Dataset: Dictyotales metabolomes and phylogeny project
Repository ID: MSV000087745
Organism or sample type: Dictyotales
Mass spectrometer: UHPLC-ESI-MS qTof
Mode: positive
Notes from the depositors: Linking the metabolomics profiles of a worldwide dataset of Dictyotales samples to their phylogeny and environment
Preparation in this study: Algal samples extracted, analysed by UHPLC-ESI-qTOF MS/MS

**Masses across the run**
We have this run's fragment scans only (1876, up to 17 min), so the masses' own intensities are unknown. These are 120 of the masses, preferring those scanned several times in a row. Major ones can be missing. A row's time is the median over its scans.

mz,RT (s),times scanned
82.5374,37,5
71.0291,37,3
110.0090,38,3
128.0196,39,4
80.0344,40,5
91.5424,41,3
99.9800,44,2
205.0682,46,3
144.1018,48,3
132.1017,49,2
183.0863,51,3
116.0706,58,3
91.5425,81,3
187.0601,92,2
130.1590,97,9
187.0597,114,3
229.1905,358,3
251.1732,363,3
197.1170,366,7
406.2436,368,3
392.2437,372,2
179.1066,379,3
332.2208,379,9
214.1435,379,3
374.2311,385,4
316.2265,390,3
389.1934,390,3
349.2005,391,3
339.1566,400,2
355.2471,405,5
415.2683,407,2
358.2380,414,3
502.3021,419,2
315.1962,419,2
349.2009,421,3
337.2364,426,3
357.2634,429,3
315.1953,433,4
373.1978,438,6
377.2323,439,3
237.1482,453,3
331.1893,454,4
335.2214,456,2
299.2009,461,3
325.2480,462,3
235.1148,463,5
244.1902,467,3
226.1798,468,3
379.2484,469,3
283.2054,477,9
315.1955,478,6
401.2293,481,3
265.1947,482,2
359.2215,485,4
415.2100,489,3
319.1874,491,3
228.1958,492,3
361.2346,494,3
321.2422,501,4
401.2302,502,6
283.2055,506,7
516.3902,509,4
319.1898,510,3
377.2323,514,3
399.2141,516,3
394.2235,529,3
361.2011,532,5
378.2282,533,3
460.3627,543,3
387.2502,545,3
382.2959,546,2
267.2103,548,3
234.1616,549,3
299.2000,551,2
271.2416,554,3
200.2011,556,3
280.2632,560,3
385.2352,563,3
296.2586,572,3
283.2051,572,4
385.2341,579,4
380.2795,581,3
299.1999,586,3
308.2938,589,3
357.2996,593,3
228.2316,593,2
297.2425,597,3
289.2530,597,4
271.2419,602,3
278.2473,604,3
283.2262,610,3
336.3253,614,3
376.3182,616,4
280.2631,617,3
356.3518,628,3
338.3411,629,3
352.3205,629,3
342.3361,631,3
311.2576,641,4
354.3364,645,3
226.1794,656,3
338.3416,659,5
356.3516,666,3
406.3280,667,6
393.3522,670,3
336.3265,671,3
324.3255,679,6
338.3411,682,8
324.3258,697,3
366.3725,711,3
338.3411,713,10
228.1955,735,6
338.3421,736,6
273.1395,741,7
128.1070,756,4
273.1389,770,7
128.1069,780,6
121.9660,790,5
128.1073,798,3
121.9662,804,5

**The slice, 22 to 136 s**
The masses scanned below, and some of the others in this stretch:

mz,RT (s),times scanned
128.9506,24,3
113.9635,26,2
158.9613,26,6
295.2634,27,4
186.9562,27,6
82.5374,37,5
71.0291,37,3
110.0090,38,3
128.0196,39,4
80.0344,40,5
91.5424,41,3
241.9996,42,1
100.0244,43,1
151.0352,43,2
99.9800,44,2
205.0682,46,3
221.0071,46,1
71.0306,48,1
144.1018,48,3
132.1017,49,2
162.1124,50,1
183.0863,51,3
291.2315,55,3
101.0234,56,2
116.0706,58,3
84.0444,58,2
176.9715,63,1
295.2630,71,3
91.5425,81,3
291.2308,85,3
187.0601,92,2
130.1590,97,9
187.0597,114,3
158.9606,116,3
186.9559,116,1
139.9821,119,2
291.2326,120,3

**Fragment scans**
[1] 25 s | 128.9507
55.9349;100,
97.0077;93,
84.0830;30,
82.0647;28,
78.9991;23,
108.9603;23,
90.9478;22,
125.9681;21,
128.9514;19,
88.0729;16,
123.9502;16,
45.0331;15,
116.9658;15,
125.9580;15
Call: Best ion formula, uncertain: C2H3Cl2O2+. This scan alone may not settle the call. Much of the strong signal is not assigned to this ion.

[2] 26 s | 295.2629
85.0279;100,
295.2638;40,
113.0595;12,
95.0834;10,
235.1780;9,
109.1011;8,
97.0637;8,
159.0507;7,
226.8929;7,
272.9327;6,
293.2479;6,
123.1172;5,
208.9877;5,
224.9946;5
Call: C19H35O2+; most likely C19H34O2 as [M+H]+. No structure assigned. (p = 0.73).
Structure candidates for C19H34O2 [M+H]+, most likely first:
  2-methylpropyl (2E,4E)-3,7,11-trimethyldodeca-2,4-dienoate, CC(C=CCC(C)CCCC(C)C)=CC(=O)OCC(C)C 0.04
  6-methyl-2-tridecyl-2,3-dihydropyran-4-one, CCCCCCCCCCCCCC1CC(=O)C=C(C)O1 0.04
  butan-2-yl (2E,4E)-3,7,11-trimethyldodeca-2,4-dienoate, CCC(C)OC(=O)C=C(C)C=CCC(C)CCCC(C)C 0.03
  other 0.89
Annotated peaks:
  85.0279 = C4H5O2+
  109.1011 = C8H13+
  113.0595 = C6H9O2+
  123.1172 = C9H15+
  295.2638 = C19H35O2+ precursor

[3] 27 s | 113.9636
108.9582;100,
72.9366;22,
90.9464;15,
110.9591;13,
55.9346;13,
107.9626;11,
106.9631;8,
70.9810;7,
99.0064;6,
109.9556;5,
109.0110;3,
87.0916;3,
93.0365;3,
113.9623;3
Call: Reads as inorganic or metal-containing ion. (p = 0.80)

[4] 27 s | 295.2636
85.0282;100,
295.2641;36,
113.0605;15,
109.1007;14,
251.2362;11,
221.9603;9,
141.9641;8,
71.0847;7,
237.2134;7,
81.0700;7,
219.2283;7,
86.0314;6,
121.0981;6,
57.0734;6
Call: Best ion formula, uncertain: C19H35O2+. (p = 0.83).
Annotated peaks:
  71.0847 = C5H11+
  81.0700 = C6H9+
  85.0282 = C4H5O2+
  109.1007 = C8H13+
  113.0605 = C6H9O2+
  251.2362 = C17H31O+ loss of C2H4O
  295.2641 = C19H35O2+ precursor

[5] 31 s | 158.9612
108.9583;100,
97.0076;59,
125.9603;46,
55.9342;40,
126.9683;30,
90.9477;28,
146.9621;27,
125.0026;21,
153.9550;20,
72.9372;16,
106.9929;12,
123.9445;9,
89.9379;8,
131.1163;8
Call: Reads as inorganic or metal-containing ion. (p = 0.80)

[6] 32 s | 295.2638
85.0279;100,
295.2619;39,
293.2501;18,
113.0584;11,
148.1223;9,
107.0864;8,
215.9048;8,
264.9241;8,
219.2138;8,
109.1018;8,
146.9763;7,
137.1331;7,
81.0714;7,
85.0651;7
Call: Ion formula C19H35O2+; adduct and structure open. This scan alone may not settle the call. (p = 0.91).
Annotated peaks:
  85.0279 = C4H5O2+
  85.0651 = C5H9O+
  107.0864 = C8H11+
  109.1018 = C8H13+
  137.1331 = C10H17+
  295.2619 = C19H35O2+ precursor

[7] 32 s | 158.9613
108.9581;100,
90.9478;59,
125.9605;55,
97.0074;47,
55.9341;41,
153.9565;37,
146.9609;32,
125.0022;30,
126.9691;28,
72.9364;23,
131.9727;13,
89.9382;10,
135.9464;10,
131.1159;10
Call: Reads as salt cluster ion. (p = 0.80)

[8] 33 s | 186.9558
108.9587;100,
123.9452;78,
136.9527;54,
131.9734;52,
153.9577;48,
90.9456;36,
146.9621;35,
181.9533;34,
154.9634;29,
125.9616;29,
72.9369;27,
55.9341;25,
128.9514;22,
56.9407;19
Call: Reads as inorganic or metal-containing ion. (p = 0.80)

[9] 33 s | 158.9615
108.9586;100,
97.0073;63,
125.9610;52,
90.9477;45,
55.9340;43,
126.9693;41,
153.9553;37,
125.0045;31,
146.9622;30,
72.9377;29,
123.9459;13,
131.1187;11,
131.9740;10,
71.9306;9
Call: Reads as salt cluster ion. (p = 0.80)

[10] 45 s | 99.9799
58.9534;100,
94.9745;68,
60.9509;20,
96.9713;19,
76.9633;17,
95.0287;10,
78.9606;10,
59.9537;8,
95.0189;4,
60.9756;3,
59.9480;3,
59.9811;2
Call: Reads as inorganic or metal-containing ion. (p = 0.80)

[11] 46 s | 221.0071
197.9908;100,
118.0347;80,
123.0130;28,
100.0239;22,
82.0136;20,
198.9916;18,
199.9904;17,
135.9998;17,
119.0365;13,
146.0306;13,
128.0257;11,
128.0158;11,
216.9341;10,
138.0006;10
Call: No confident match or formula.

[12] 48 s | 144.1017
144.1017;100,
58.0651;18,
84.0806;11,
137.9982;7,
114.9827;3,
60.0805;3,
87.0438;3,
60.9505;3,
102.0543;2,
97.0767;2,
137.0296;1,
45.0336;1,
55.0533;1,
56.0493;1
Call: Ion formula C7H14NO2+; adduct and structure open. (p = 0.99).
Annotated peaks:
  45.0336 = C2H5O+ loss of C5H9NO
  55.0533 = C4H7+ loss of C3H7NO2
  56.0493 = C3H6N+ loss of C4H8O2
  58.0651 = C3H8N+ loss of C4H6O2
  60.0805 = C3H10N+ loss of C4H4O2
  84.0806 = C5H10N+ loss of C2H4O2
  87.0438 = C4H7O2+ loss of C3H7N
  102.0543 = C4H8NO2+ loss of C3H6
  144.1017 = C7H14NO2+ precursor

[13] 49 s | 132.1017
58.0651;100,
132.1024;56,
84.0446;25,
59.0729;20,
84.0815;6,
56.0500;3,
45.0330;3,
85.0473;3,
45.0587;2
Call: Ion formula C6H14NO2+; adduct and structure open. (p = 1.00). Likely class: Carboxylic acids and derivatives.
Structure candidates, most likely first:
  (2-methoxy-2-oxoethyl)-trimethylazanium, COC(=O)C[N+](C)(C)C as [M]+ 0.07
  Alanine betaine, CC(C(=O)[O-])[N+](C)(C)C as [M]+ 0.05
  other 0.88
Annotated peaks:
  58.0651 = C3H8N+ loss of C3H6O2
  84.0446 = C4H6NO+
  84.0815 = C5H10N+ loss of CH4O2
  132.1024 = C6H14NO2+ precursor

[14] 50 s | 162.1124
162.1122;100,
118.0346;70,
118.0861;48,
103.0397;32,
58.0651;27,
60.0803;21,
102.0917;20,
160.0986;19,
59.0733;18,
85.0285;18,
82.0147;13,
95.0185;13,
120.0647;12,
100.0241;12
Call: Ion formula C7H16NO3+; adduct and structure open. (p = 0.99).
Annotated peaks:
  58.0651 = C3H8N+
  60.0803 = C3H10N+
  85.0285 = C4H5O2+
  102.0917 = C5H12NO+ loss of C2H4O2
  103.0397 = C4H7O3+ loss of C3H9N
  118.0861 = C5H12NO2+ loss of C2H4O
  120.0647 = C4H10NO3+ loss of C3H6
  162.1122 = C7H16NO3+ precursor

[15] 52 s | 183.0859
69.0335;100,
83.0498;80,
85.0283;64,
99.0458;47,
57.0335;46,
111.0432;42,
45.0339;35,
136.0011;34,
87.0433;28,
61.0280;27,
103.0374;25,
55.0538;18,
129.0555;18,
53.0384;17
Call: C6H15O6+; most likely C6H14O6 as [M+H]+. No structure assigned. (p = 0.98).
Structure candidates for C6H14O6 [M+H]+, most likely first:
  Mannitol, OCC(O)C(O)C(O)C(O)CO 0.23
  3-[(1S)-1,2-dihydroxyethoxy]butane-1,2,4-triol, OCC(O)OC(CO)C(O)CO 0.04
  other 0.73
Annotated peaks:
  45.0339 = C2H5O+
  53.0384 = C4H5+
  55.0538 = C4H7+
  57.0335 = C3H5O+
  61.0280 = C2H5O2+
  69.0335 = C4H5O+
  83.0498 = C5H7O+
  85.0283 = C4H5O2+
  87.0433 = C4H7O2+
  111.0432 = C6H7O2+
  129.0555 = C6H9O3+ loss of 3 H2O

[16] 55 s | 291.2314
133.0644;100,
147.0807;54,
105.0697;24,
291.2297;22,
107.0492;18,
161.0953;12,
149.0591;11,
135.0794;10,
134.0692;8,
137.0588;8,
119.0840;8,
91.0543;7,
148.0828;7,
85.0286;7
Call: C19H31O2+; most likely C19H30O2 as [M+H]+. No structure assigned. (p = 0.91).
Structure candidates for C19H30O2 [M+H]+, most likely first:
  1-(2-hydroxy-6-undecylphenyl)ethanone, CCCCCCCCCCCc1cccc(O)c1C(C)=O 0.13
  other 0.87
Annotated peaks:
  85.0286 = C4H5O2+
  91.0543 = C7H7+
  105.0697 = C8H9+
  107.0492 = C7H7O+
  133.0644 = C9H9O+
  137.0588 = C8H9O2+
  147.0807 = C10H11O+
  149.0591 = C9H9O2+
  161.0953 = C11H13O+
  291.2297 = C19H31O2+ precursor

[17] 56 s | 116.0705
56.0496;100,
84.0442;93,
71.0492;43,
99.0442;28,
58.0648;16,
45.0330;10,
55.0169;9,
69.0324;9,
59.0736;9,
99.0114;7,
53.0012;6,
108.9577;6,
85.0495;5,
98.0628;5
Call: C5H10NO2+; most likely C5H9NO2 as [M+H]+. No structure assigned. (p = 0.95).
Structure candidates for C5H9NO2 [M+H]+, most likely first:
  2-methoxy-3,4-dihydro-2H-pyrrol-5-ol, COC1CCC(O)=N1 0.05
  methyl (E)-4-aminobut-2-enoate, COC(=O)C=CCN 0.05
  other 0.90
Annotated peaks:
  45.0330 = C2H5O+ loss of C3H5NO
  55.0169 = C3H3O+ loss of C2H7NO
  56.0496 = C3H6N+ loss of C2H4O2
  58.0648 = C3H8N+ loss of C2H2O2
  71.0492 = C4H7O+ loss of CH3NO
  84.0442 = C4H6NO+ loss of CH4O
  99.0442 = C5H7O2+ loss of NH3

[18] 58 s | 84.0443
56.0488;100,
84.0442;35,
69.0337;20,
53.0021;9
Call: C4H6NO+; most likely C4H5NO as [M+H]+. No structure assigned. (p = 0.95).
Annotated peaks:
  53.0021 = C3HO+ loss of CH5N
  56.0488 = C3H6N+ loss of CO
  84.0442 = C4H6NO+ precursor

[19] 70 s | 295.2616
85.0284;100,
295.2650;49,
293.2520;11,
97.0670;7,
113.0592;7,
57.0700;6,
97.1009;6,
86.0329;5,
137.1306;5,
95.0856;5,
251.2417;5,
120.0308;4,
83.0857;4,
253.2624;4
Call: Best ion formula, uncertain: C19H35O2+. This scan alone may not settle the call. (p = 0.81).
Structure candidates for C19H34O2 [M+H]+, most likely first:
  Sterculic acid, CCCCCCCCC1=C(CCCCCCCC(=O)O)C1 0.07
  6-methyl-2-tridecyl-2,3-dihydropyran-4-one, CCCCCCCCCCCCCC1CC(=O)C=C(C)O1 0.03
  other 0.90
Annotated peaks:
  57.0700 = C4H9+
  83.0857 = C6H11+
  85.0284 = C4H5O2+
  95.0856 = C7H11+
  97.1009 = C7H13+
  113.0592 = C6H9O2+
  295.2650 = C19H35O2+ precursor

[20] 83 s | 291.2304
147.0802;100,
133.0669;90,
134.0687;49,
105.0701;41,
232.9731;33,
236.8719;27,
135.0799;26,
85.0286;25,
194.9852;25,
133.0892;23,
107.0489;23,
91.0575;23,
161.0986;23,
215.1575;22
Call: Ion formula C19H31O2+; adduct and structure open. Much of the strong signal is not assigned to this ion.

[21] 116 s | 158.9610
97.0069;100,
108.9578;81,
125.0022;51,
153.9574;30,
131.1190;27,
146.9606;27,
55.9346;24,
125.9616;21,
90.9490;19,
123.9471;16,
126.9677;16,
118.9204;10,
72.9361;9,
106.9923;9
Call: Reads as inorganic or metal-containing ion. (p = 0.80)

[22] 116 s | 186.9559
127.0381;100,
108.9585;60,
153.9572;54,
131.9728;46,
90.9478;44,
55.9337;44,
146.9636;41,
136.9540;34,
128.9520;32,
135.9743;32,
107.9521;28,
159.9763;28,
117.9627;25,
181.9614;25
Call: Reads as inorganic or metal-containing ion. (p = 0.65)

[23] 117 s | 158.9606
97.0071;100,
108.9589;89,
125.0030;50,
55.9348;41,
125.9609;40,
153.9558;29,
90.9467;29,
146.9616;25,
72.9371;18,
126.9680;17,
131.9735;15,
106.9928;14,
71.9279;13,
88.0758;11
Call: Reads as inorganic or metal-containing ion. (p = 0.80)

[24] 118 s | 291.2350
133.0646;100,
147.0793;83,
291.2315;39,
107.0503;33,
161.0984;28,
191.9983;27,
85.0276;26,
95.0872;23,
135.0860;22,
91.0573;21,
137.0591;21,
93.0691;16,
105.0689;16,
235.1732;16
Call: Losses from the precursor: C4H8 to 235.1732. Small ions: 85.0276 C4H5O2+.

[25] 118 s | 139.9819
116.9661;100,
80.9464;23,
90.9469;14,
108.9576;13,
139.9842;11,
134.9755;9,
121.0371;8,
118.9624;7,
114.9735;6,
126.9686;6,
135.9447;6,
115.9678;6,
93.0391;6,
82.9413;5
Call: Reads as inorganic or metal-containing ion. (p = 0.65)

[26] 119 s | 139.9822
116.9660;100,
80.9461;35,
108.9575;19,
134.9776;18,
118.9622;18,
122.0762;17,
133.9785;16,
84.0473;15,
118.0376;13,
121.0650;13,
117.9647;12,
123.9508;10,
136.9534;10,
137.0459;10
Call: Reads as inorganic or metal-containing ion. (p = 0.65)

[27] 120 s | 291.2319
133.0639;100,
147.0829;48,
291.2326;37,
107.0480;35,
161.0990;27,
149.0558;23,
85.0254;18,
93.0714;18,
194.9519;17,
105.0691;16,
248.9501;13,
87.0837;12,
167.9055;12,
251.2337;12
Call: Best ion formula, uncertain: C19H31O2+. Much of the strong signal is not assigned to this ion.

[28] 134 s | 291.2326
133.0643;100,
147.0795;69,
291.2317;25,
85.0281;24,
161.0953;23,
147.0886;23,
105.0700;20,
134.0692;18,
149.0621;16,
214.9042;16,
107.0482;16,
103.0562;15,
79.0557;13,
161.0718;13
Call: Small ions: 105.0700 C8H9+, 85.0281 C4H5O2+.

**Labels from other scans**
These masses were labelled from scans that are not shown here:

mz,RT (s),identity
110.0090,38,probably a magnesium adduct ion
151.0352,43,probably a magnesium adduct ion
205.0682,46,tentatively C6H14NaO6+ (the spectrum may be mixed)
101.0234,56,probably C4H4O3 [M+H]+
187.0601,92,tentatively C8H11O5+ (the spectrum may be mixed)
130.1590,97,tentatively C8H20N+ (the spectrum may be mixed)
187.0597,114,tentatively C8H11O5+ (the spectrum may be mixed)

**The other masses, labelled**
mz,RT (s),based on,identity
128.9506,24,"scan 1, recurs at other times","tentatively C2H3Cl2O2+ (the spectrum may be mixed) (perhaps background, or a peak's tail)"
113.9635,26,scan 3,probably an inorganic or metal-containing ion
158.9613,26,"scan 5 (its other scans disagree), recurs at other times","probably an inorganic or metal-containing ion (perhaps background, or a peak's tail)"
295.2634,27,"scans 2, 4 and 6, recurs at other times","probably C19H34O2 [M+H]+ (perhaps background, or a peak's tail)"
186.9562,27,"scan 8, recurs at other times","probably an inorganic or metal-containing ion (perhaps background, or a peak's tail)"
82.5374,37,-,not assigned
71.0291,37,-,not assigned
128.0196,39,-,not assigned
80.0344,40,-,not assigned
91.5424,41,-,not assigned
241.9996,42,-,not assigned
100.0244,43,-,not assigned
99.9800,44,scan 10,probably an inorganic or metal-containing ion
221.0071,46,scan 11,not assigned
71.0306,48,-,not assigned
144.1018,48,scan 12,C7H14NO2+
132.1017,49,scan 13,C6H14NO2+
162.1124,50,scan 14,C7H16NO3+
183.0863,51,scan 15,probably C6H14O6 [M+H]+
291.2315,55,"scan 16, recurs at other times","probably C19H30O2 [M+H]+ (perhaps background, or a peak's tail)"
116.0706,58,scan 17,probably C5H9NO2 [M+H]+
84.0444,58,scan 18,probably C4H5NO [M+H]+
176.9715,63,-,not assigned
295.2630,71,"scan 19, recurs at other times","tentatively C19H35O2+ (perhaps background, or a peak's tail)"
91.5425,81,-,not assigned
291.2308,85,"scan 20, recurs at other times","probably C19H31O2+ (the spectrum may be mixed) (perhaps background, or a peak's tail)"
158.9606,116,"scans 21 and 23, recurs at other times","probably an inorganic or metal-containing ion (perhaps background, or a peak's tail)"
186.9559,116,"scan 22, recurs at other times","probably an inorganic or metal-containing ion (perhaps background, or a peak's tail)"
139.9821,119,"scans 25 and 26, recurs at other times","probably an inorganic or metal-containing ion (perhaps background, or a peak's tail)"
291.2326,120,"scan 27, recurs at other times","tentatively C19H31O2+ (the spectrum may be mixed) (perhaps background, or a peak's tail)"